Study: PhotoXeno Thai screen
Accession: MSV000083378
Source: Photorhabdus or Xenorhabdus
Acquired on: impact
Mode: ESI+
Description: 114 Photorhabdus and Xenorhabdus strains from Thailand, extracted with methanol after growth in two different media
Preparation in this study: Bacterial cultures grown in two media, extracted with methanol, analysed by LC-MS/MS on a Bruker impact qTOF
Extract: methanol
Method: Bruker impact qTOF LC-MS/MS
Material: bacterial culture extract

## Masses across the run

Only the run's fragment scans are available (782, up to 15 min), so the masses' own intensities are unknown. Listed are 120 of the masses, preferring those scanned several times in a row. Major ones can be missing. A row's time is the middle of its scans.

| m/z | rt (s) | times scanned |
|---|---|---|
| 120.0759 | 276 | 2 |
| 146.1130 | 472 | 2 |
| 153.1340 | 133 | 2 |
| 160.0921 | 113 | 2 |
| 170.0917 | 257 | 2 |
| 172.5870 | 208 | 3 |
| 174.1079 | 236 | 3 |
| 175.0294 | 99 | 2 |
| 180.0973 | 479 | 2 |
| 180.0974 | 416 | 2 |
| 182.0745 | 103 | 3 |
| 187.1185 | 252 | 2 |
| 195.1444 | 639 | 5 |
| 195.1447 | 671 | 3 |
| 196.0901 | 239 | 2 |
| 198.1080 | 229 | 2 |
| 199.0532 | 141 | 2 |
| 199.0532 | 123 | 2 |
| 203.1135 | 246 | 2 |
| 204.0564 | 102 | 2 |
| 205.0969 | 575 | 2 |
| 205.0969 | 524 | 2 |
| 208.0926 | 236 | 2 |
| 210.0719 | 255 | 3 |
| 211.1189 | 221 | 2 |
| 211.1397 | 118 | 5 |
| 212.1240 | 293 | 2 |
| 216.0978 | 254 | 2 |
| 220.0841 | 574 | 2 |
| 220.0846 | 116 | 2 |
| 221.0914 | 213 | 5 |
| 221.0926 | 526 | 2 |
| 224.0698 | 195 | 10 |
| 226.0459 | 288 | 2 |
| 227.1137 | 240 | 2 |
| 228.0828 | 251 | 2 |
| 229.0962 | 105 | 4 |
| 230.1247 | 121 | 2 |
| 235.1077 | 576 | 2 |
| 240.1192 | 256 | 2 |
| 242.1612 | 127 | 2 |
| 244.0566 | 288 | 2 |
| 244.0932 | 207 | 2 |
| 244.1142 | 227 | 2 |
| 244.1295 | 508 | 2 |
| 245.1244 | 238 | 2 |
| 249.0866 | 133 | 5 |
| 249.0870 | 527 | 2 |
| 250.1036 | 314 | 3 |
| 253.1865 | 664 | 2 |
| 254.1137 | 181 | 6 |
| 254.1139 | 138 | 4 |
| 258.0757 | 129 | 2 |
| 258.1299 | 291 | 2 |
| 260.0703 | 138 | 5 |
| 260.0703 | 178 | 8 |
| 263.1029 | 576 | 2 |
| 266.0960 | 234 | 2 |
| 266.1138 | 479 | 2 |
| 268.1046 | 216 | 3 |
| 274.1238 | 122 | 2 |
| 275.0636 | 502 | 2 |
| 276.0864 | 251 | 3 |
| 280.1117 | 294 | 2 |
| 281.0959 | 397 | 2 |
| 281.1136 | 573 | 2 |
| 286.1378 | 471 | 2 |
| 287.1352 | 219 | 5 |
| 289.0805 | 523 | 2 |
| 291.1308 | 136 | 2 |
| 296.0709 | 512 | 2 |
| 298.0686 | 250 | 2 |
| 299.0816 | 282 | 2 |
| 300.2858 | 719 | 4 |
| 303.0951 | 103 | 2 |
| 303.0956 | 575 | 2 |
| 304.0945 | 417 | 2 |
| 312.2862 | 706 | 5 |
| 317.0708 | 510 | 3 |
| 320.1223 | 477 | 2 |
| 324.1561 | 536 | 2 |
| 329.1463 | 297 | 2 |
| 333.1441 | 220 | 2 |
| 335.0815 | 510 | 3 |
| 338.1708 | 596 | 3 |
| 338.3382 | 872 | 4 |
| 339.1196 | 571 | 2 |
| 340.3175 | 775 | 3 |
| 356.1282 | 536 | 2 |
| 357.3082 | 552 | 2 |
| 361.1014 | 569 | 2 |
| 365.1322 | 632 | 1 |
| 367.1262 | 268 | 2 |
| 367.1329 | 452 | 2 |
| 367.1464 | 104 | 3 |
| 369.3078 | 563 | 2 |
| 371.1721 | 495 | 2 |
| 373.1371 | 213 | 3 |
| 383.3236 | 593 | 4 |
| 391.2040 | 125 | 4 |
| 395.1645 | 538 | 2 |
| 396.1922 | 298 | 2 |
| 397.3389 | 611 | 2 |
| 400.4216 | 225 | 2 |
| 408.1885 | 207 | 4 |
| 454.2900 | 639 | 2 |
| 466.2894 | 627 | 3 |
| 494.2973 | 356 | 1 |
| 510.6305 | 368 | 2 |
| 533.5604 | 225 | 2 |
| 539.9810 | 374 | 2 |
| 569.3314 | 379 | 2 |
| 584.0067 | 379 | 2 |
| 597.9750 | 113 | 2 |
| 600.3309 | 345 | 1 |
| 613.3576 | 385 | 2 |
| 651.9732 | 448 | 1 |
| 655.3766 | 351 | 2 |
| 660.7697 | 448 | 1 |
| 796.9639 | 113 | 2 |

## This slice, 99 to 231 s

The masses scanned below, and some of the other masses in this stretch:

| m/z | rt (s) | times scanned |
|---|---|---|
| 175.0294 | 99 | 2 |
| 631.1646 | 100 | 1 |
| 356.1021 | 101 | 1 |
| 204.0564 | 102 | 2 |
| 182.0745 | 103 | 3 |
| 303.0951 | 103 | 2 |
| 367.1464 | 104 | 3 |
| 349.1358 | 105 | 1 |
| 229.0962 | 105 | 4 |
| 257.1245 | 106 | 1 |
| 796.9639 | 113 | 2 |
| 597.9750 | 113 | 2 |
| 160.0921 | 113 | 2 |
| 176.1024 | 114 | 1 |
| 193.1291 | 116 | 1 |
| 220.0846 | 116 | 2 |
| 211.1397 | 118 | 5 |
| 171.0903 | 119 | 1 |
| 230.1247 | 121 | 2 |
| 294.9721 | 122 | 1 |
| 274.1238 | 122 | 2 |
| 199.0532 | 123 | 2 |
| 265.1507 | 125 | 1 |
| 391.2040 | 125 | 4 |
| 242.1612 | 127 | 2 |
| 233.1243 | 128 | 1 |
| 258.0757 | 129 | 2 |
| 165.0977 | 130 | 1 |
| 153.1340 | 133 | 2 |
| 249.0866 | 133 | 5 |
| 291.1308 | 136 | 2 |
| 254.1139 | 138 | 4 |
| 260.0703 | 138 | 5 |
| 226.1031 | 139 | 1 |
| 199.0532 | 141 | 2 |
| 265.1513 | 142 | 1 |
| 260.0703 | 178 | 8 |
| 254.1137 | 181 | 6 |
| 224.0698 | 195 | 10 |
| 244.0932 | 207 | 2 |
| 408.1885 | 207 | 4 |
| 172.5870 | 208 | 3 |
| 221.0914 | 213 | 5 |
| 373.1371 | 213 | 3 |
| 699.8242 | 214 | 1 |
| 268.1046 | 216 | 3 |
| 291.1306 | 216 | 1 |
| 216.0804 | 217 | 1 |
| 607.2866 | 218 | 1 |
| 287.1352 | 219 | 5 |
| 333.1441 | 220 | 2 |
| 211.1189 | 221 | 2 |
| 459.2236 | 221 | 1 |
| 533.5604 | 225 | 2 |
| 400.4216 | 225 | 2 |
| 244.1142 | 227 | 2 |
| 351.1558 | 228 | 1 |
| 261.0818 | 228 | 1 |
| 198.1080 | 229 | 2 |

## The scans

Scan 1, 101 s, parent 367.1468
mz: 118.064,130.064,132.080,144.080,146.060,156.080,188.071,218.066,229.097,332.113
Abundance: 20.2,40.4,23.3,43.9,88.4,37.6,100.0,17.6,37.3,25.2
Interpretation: Level 3: C17H22N2O7 | [M+H]+ | 1-beta-D-Glucopyranosyl-L-tryptophan or isomer | NC(Cc1cn(C2OC(CO)C(O)C(O)C2O)c2ccccc12)C(=O)O. Compound class: Nucleosides, nucleotides, and analogues > Nucleoside and nucleotide analogues.
Assigned peaks: 332.113 = C17H18NO6+ loss of H2O + NH3 | 229.097 = C13H13N2O2+ | 218.066 = C8H12NO6+ | 188.071 = C11H10NO2+ | 156.080 = C11H10N+ | 146.060 = C9H8NO+ | 132.080 = C9H10N+ | 130.064 = C9H8N+ | 118.064 = C8H8N+

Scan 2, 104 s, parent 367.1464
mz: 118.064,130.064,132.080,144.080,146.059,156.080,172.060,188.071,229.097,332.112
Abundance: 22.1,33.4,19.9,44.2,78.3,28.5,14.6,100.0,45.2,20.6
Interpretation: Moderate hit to 1-beta-D-Glucopyranosyl-L-tryptophan, NC(Cc1cn(C2OC(CO)C(O)C(O)C2O)c2ccccc12)C(=O)O; C17H22N2O7 as [M+H]+. The formula is firmer than the structure. (Nucleosides, nucleotides, and analogues / Nucleoside and nucleotide analogues).
Assigned peaks: 332.112 = C17H18NO6+ loss of H2O + NH3 | 229.097 = C13H13N2O2+ | 188.071 = C11H10NO2+ | 172.060 = C7H10NO4+ | 156.080 = C11H10N+ | 146.059 = C9H8NO+ | 132.080 = C9H10N+ | 130.064 = C9H8N+ | 118.064 = C8H8N+

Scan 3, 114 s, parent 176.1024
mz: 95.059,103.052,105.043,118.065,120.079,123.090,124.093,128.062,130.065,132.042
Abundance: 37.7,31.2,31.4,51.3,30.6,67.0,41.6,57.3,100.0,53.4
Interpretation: Formula: undetermined. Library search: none.

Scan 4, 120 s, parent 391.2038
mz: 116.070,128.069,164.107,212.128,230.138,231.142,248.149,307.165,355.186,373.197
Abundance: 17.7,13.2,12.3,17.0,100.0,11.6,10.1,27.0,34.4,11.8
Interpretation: Ion C17H31N2O8+, likely [M+H]+ of C17H30N2O8; structure open. (p = 0.93). Class: Carboxylic acids and derivatives.
Ranked candidates for C17H30N2O8 [M+H]+: 17% CC(C)CC(NCC(=O)C(O)C(O)C(O)CO)C(=O)N1CCCC1C(=O)O (in silico) | 3% CCC(C)C(NCC(=O)C(O)C(O)C(O)CO)C(=O)N1CCCC1C(=O)O (in silico) | 80% something else
Assigned peaks: 373.197 = C17H29N2O7+ loss of H2O | 355.186 = C17H27N2O6+ loss of 2 H2O | 307.165 = C16H23N2O4+ | 248.149 = C11H22NO5+ | 230.138 = C11H20NO4+ | 212.128 = C11H18NO3+ | 164.107 = C10H14NO+ | 128.069 = C6H10NO2+ | 116.070 = C5H10NO2+

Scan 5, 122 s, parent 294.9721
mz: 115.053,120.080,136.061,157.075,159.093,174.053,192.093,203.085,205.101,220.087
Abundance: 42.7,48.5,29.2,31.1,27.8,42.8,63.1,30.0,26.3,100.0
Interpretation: Formula: undetermined. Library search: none.

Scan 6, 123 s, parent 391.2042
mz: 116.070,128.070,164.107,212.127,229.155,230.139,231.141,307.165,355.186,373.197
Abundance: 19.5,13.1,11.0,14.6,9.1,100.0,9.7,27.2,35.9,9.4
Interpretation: Ion C17H31N2O8+, likely [M+H]+ of C17H30N2O8; structure open. (p = 0.93). Class: Carboxylic acids and derivatives.
Ranked candidates for C17H30N2O8 [M+H]+: 17% CC(C)CC(NCC(=O)C(O)C(O)C(O)CO)C(=O)N1CCCC1C(=O)O (in silico) | 3% CCC(C)C(NCC(=O)C(O)C(O)C(O)CO)C(=O)N1CCCC1C(=O)O (in silico) | 80% something else
Assigned peaks: 373.197 = C17H29N2O7+ loss of H2O | 355.186 = C17H27N2O6+ loss of 2 H2O | 307.165 = C16H23N2O4+ | 230.139 = C11H20NO4+ | 229.155 = C11H21N2O3+ | 212.127 = C11H18NO3+ | 164.107 = C10H14NO+ | 128.070 = C6H10NO2+ | 116.070 = C5H10NO2+

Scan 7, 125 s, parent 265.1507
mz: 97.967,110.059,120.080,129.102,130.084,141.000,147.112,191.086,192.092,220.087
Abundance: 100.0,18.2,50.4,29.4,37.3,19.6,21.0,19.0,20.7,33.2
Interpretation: Formula: undetermined. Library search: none.

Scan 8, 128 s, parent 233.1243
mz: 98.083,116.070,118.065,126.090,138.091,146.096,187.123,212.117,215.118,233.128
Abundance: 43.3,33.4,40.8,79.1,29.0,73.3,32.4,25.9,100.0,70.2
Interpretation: Formula candidates: C13H17N2O2+ 0.71. If right, neutral C13H16N2O2, [M+H]+. If C13H17N2O2+: assigned product ions: 215.118 C13H15N2O+, 187.123 C12H15N2+, 146.096 C10H12N+, 138.091 C8H12NO+, 126.090 C7H12NO+, 118.065 C8H8N+, 116.070 C5H10NO2+. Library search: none.

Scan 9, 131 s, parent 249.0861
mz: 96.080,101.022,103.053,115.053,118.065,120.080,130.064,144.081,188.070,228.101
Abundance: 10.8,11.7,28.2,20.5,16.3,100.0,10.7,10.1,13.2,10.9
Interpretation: Ion formula probably C12H13N2O4+. (p = 0.54).
Assigned peaks: 188.070 = C11H10NO2+ loss of CH3NO2 | 130.064 = C9H8N+ | 120.080 = C8H10N+ | 118.065 = C8H8N+ | 115.053 = C9H7+ | 103.053 = C8H7+ | 101.022 = C4H5O3+ | 96.080 = C6H10N+

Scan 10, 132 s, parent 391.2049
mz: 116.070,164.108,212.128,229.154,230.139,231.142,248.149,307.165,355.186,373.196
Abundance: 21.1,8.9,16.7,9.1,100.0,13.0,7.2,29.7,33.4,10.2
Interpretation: Ion C17H31N2O8+, likely [M+H]+ of C17H30N2O8; structure open. (p = 0.93). Class: Carboxylic acids and derivatives.
Ranked candidates for C17H30N2O8 [M+H]+: 17% CC(C)CC(NCC(=O)C(O)C(O)C(O)CO)C(=O)N1CCCC1C(=O)O (in silico) | 3% CCC(C)C(NCC(=O)C(O)C(O)C(O)CO)C(=O)N1CCCC1C(=O)O (in silico) | 80% something else
Assigned peaks: 373.196 = C17H29N2O7+ loss of H2O | 355.186 = C17H27N2O6+ loss of 2 H2O | 307.165 = C16H23N2O4+ | 248.149 = C11H22NO5+ | 230.139 = C11H20NO4+ | 229.154 = C11H21N2O3+ | 212.128 = C11H18NO3+ | 164.108 = C10H14NO+ | 116.070 = C5H10NO2+

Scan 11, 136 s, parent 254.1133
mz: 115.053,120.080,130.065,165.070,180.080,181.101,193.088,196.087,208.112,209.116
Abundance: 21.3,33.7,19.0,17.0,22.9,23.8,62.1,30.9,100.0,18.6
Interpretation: Ion C16H16NO2+, likely [M+H]+ of C16H15NO2; structure open. A better scan would help confirm this. (p = 0.85).
Assigned peaks: 208.112 = C15H14N+ loss of CH2O2 | 181.101 = C14H13+ loss of C2H3NO2 | 180.080 = C13H10N+ loss of C3H6O2 | 165.070 = C13H9+ loss of C3H7NO2 | 130.065 = C9H8N+ | 120.080 = C8H10N+ | 115.053 = C9H7+

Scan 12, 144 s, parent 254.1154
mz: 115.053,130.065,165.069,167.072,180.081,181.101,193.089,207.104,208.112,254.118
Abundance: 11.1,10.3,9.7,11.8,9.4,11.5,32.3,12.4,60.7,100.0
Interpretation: Ion C16H16NO2+, likely [M+H]+ of C16H15NO2; structure open. (p = 0.95).
Assigned peaks: 254.118 = C16H16NO2+ precursor | 208.112 = C15H14N+ loss of CH2O2 | 181.101 = C14H13+ loss of C2H3NO2 | 180.081 = C13H10N+ loss of C3H6O2 | 165.069 = C13H9+ loss of C3H7NO2 | 130.065 = C9H8N+ | 115.053 = C9H7+

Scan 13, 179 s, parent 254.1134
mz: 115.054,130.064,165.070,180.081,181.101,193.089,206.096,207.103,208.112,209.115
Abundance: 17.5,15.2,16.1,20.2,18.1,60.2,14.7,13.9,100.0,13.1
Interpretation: Ion C16H16NO2+, likely [M+H]+ of C16H15NO2; structure open. (p = 0.96).
Assigned peaks: 208.112 = C15H14N+ loss of CH2O2 | 206.096 = C15H12N+ loss of CH4O2 | 181.101 = C14H13+ loss of C2H3NO2 | 180.081 = C13H10N+ loss of C3H6O2 | 165.070 = C13H9+ loss of C3H7NO2 | 130.064 = C9H8N+ | 115.054 = C9H7+

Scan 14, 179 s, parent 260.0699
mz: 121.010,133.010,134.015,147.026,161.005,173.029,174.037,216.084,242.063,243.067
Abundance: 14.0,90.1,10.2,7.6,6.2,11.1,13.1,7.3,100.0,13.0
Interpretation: [M+H]+ of C14H13NO2S; best candidate, uncertain: O=C(O)c1nc(CC2CC2)sc1-c1ccccc1. (p = 0.58). Class: Azoles.
Ranked candidates for C14H13NO2S [M+H]+: 58% O=C(O)c1nc(CC2CC2)sc1-c1ccccc1 | 8% O=C(O)c1sc(CC2CC2)nc1-c1ccccc1 | 7% CC1CC1c1nc(-c2ccccc2)c(C(=O)O)s1 | 27% something else
Assigned peaks: 242.063 = C14H12NOS+ loss of H2O | 216.084 = C13H14NS+ loss of CO2 | 174.037 = C10H8NS+ loss of C4H6O2 | 161.005 = C9H5OS+ loss of C5H9NO | 147.026 = C9H7S+ | 133.010 = C8H5S+ | 121.010 = C7H5S+

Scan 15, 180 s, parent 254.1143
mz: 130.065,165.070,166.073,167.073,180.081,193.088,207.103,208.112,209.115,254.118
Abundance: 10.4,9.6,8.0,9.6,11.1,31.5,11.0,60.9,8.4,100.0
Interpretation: Ion C16H16NO2+, likely [M+H]+ of C16H15NO2; structure open. (p = 0.96).
Assigned peaks: 254.118 = C16H16NO2+ precursor | 208.112 = C15H14N+ loss of CH2O2 | 180.081 = C13H10N+ loss of C3H6O2 | 165.070 = C13H9+ loss of C3H7NO2 | 130.065 = C9H8N+

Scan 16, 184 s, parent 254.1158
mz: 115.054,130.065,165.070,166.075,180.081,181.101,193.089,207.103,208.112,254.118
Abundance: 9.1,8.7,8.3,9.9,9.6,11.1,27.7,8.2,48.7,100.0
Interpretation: Ion C16H16NO2+, likely [M+H]+ of C16H15NO2; structure open. (p = 0.96).
Assigned peaks: 254.118 = C16H16NO2+ precursor | 208.112 = C15H14N+ loss of CH2O2 | 181.101 = C14H13+ loss of C2H3NO2 | 180.081 = C13H10N+ loss of C3H6O2 | 165.070 = C13H9+ loss of C3H7NO2 | 130.065 = C9H8N+ | 115.054 = C9H7+

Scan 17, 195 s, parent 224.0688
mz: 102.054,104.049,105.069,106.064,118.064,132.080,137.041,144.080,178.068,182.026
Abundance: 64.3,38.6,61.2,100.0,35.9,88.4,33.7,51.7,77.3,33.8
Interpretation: Ion formula probably C12H11NNaO2+. This ion alone may not settle the call. (p = 0.75).
Assigned peaks: 132.080 = C9H10N+ loss of C3HNaO2 | 106.064 = C7H8N+ | 105.069 = C8H9+ | 104.049 = C7H6N+ | 102.054 = C4H8NO2+

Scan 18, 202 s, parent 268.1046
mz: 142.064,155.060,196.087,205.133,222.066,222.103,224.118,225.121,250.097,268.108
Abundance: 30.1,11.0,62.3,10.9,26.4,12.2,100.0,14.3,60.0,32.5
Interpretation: Ion C15H14N3O2+, likely [M+H]+ of C15H13N3O2; structure open. (p = 0.98). Class: Indoles and derivatives.
Ranked candidates for C15H13N3O2 [M+H]+: 13% O=C(O)c1c(-c2c[nH]c3ccccc23)nc2n1CCC2 (in silico) | 87% something else
Assigned peaks: 268.108 = C15H14N3O2+ precursor | 250.097 = C15H12N3O+ loss of H2O | 224.118 = C14H14N3+ loss of CO2 | 222.103 = C14H12N3+ loss of CH2O2 | 196.087 = C12H10N3+ loss of C3H4O2 | 155.060 = C10H7N2+ | 142.064 = C10H8N+

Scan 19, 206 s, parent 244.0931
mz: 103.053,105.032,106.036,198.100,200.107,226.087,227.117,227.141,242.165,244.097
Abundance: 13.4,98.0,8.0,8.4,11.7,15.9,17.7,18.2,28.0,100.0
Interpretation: Formula candidates: C14H14NO3+ 0.82. If right, neutral C14H13NO3, [M+H]+. If C14H14NO3+: fragments: 226.087 C14H12NO2+, 200.107 C13H14NO+, 105.032 C7H5O+, 103.053 C8H7+. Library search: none.

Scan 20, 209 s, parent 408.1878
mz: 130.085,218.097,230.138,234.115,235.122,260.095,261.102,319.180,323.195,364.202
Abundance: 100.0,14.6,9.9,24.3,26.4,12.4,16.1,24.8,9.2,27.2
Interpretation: Formula candidates: C23H26N3O4+ 0.30. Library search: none.

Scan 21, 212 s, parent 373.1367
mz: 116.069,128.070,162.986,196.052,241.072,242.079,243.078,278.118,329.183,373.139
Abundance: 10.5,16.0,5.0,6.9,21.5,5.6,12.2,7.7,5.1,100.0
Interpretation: Formula candidates: C19H21N2O6+ 0.86. If right, neutral C19H20N2O6, [M+H]+. If C19H21N2O6+: assigned product ions: 278.118 C18H16NO2+, 243.078 C18H11O+, 242.079 C14H12NO3+, 128.070 C6H10NO2+, 116.069 C5H10NO2+. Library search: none.

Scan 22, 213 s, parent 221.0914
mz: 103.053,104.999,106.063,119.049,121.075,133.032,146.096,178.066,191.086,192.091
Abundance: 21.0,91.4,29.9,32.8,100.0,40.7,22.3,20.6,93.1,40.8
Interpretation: Ion formula probably C11H13N2O3+. A better scan would help confirm this.

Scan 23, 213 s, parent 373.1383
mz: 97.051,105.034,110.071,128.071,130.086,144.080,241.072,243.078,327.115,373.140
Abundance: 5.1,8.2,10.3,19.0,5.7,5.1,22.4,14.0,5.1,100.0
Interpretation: Formula: undetermined. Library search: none.

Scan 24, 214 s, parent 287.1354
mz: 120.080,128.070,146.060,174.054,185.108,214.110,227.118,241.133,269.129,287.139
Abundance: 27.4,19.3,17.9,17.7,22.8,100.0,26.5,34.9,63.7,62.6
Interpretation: Formula candidates: C16H19N2O3+ 0.86. If right, neutral C16H18N2O3, [M+H]+. If C16H19N2O3+: assigned ions: 269.129 C16H17N2O2+, 241.133 C15H17N2O+, 227.118 C14H15N2O+, 185.108 C12H13N2+, 174.054 C10H8NO2+, 146.060 C9H8NO+, 128.070 C6H10NO2+, 120.080 C8H10N+. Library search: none.

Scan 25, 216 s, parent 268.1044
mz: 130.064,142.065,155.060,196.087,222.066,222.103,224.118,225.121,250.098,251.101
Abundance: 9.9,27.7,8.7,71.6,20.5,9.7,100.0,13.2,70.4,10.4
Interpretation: Ion C15H14N3O2+, likely [M+H]+ of C15H13N3O2; structure open. (p = 0.99). Class: Indoles and derivatives.
Ranked candidates for C15H13N3O2 [M+H]+: 13% O=C(O)c1c(-c2c[nH]c3ccccc23)nc2n1CCC2 (in silico) | 87% something else
Assigned peaks: 250.098 = C15H12N3O+ loss of H2O | 224.118 = C14H14N3+ loss of CO2 | 222.103 = C14H12N3+ loss of CH2O2 | 222.066 = C13H8N3O+ loss of C2H6O | 196.087 = C12H10N3+ loss of C3H4O2 | 155.060 = C10H7N2+ | 142.065 = C10H8N+ | 130.064 = C9H8N+

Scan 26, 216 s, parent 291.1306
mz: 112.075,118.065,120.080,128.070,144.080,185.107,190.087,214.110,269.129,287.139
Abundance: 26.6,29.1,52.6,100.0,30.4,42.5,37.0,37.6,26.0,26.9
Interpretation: Reads as calcium adduct ion (CaC12H27O3S+). (p = 0.52)

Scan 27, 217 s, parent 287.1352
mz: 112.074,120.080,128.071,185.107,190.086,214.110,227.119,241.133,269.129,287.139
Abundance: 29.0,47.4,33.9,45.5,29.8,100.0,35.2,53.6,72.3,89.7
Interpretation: Formula candidates: C16H19N2O3+ 0.59. If right, neutral C16H18N2O3, [M+H]+. If C16H19N2O3+: fragment formulas: 269.129 C16H17N2O2+, 241.133 C15H17N2O+, 227.119 C14H15N2O+, 190.086 C11H12NO2+, 185.107 C12H13N2+, 128.071 C6H10NO2+, 120.080 C8H10N+, 112.074 C6H10NO+. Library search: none.

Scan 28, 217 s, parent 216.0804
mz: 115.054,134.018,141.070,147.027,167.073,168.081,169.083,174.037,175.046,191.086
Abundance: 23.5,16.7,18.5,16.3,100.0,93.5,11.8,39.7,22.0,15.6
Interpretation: Formula candidates: C13H14NS+ 0.48. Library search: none.

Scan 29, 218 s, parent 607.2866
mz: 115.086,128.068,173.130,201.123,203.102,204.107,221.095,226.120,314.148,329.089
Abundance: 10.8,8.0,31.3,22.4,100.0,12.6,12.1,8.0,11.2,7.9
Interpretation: Fragments with one fitting formula: 115.086 C5H11N2O+. Formula: undetermined. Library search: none.

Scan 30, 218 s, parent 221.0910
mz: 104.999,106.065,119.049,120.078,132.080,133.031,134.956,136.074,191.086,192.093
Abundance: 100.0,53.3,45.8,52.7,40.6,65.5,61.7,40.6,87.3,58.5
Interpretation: Ion formula probably C11H13N2O3+. A better scan would help confirm this. Much of the strong signal is not assigned to this ion.

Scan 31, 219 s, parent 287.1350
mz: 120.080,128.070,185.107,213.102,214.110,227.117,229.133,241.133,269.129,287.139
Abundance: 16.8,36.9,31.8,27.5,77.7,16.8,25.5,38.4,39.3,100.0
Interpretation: Formula candidates: C16H19N2O3+ 0.60. If right, neutral C16H18N2O3, [M+H]+. If C16H19N2O3+: assigned ions: 269.129 C16H17N2O2+, 241.133 C15H17N2O+, 229.133 C14H17N2O+, 227.117 C14H15N2O+, 213.102 C13H13N2O+, 185.107 C12H13N2+, 128.070 C6H10NO2+, 120.080 C8H10N+. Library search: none.

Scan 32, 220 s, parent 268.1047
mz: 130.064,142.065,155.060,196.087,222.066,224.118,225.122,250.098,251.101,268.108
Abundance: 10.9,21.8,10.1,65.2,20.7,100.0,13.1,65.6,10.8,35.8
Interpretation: Ion C15H14N3O2+, likely [M+H]+ of C15H13N3O2; structure open. (p = 0.98). Class: Indoles and derivatives.
Ranked candidates for C15H13N3O2 [M+H]+: 13% O=C(O)c1c(-c2c[nH]c3ccccc23)nc2n1CCC2 (in silico) | 87% something else
Assigned peaks: 268.108 = C15H14N3O2+ precursor | 250.098 = C15H12N3O+ loss of H2O | 224.118 = C14H14N3+ loss of CO2 | 222.066 = C13H8N3O+ loss of C2H6O | 196.087 = C12H10N3+ loss of C3H4O2 | 155.060 = C10H7N2+ | 142.065 = C10H8N+ | 130.064 = C9H8N+

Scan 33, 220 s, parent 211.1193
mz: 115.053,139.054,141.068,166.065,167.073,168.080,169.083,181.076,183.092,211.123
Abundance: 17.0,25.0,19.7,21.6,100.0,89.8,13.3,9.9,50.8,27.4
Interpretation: Ion C14H15N2+, likely [M+H]+ of C14H14N2; structure open. (p = 0.83).
Assigned peaks: 211.123 = C14H15N2+ precursor | 183.092 = C12H11N2+ loss of C2H4 | 181.076 = C12H9N2+ loss of C2H6 | 168.080 = C12H10N+ loss of C2H5N | 166.065 = C12H8N+ loss of C2H7N | 141.068 = C11H9+ loss of C3H6N2 | 139.054 = C11H7+ loss of C3H8N2 | 115.053 = C9H7+ loss of C5H8N2

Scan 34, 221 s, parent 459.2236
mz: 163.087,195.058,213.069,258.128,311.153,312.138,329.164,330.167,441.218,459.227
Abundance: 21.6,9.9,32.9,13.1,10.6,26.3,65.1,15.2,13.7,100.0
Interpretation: Formula candidates: C28H31N2O4+ 0.09. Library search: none.

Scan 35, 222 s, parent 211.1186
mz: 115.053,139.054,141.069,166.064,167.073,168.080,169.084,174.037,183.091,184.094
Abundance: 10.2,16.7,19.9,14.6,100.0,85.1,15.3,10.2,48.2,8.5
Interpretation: Ion C14H15N2+, likely [M+H]+ of C14H14N2; structure open. (p = 0.83).
Assigned peaks: 183.091 = C12H11N2+ loss of C2H4 | 168.080 = C12H10N+ loss of C2H5N | 166.064 = C12H8N+ loss of C2H7N | 141.069 = C11H9+ loss of C3H6N2 | 139.054 = C11H7+ loss of C3H8N2 | 115.053 = C9H7+ loss of C5H8N2

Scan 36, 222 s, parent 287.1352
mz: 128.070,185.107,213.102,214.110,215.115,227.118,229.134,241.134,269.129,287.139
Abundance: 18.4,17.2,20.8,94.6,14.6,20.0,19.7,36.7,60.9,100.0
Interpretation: Formula candidates: C16H19N2O3+ 0.20. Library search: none.

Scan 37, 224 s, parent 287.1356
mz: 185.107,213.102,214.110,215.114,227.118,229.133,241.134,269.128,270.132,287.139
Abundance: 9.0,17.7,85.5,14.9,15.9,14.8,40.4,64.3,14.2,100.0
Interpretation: C16H19N2O3+ fits the precursor's mass; [M+H]+ of C16H18N2O3. Structure not assigned.
Assigned peaks: 287.139 = C16H19N2O3+ precursor | 269.128 = C16H17N2O2+ loss of H2O | 241.134 = C15H17N2O+ loss of CH2O2 | 229.133 = C14H17N2O+ loss of C2H2O2 | 227.118 = C14H15N2O+ loss of C2H4O2 | 213.102 = C13H13N2O+ loss of C3H6O2 | 185.107 = C12H13N2+

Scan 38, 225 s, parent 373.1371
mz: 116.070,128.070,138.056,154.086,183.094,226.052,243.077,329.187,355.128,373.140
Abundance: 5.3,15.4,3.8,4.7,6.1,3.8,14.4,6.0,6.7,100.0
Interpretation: Neutral losses: H2O to 355.128. Formula candidates: C19H21N2O6+ 0.78; C14H26N2NaO6S+ 0.17. If right, neutral C19H20N2O6, [M+H]+. If C19H21N2O6+: fragment formulas: 355.128 C19H19N2O5+, 154.086 C8H12NO2+, 138.056 C7H8NO2+, 128.070 C6H10NO2+, 116.070 C5H10NO2+. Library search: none.

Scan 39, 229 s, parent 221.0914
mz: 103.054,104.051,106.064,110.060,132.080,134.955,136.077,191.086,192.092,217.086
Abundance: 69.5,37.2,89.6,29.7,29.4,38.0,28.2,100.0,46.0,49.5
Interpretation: Ion formula probably C11H13N2O3+. A better scan would help confirm this.

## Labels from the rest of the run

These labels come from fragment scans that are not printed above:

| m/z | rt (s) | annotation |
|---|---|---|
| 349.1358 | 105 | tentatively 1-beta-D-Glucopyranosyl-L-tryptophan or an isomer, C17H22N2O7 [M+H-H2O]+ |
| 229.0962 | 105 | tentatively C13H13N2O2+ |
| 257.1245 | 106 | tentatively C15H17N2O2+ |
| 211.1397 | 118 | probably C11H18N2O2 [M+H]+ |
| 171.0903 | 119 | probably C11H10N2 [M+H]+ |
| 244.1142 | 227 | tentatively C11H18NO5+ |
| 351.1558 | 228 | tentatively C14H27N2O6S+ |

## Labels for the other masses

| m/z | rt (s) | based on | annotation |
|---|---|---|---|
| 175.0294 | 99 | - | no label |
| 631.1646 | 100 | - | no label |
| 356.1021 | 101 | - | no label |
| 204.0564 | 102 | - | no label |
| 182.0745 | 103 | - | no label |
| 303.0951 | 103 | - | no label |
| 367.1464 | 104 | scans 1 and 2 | tentatively 1-beta-D-Glucopyranosyl-L-tryptophan or an isomer, C17H22N2O7 [M+H]+ |
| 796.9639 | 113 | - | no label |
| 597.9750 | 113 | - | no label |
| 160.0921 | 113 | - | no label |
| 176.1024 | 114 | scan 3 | no label |
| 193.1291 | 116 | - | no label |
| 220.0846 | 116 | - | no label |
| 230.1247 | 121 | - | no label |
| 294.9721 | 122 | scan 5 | no label |
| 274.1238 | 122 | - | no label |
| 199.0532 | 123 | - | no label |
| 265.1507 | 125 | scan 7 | no label |
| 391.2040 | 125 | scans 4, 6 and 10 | probably C17H30N2O8 [M+H]+ |
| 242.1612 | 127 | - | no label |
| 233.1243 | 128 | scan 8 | no label |
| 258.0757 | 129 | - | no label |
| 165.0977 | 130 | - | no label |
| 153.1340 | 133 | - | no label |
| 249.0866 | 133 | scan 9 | tentatively C12H13N2O4+ |
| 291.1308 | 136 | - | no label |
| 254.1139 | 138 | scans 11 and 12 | probably C16H15NO2 [M+H]+ |
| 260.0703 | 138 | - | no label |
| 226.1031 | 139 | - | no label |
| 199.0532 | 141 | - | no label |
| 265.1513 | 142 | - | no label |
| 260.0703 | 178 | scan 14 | tentatively O=C(O)c1nc(CC2CC2)sc1-c1ccccc1, C14H13NO2S [M+H]+ |
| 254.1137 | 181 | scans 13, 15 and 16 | probably C16H15NO2 [M+H]+ |
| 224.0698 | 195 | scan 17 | tentatively C12H11NNaO2+ |
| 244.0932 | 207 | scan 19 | no label |
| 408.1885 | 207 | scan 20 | no label |
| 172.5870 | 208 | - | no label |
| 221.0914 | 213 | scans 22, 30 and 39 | tentatively C11H13N2O3+ |
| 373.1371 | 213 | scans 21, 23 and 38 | no label |
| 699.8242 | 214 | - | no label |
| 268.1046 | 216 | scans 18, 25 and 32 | probably C15H13N3O2 [M+H]+ |
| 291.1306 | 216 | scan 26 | probably a calcium adduct ion |
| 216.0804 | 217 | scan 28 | no label |
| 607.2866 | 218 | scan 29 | no label |
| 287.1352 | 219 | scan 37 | probably C16H18N2O3 [M+H]+ |
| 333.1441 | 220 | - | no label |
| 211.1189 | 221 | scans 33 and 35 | probably C14H14N2 [M+H]+ |
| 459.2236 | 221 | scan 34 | no label |
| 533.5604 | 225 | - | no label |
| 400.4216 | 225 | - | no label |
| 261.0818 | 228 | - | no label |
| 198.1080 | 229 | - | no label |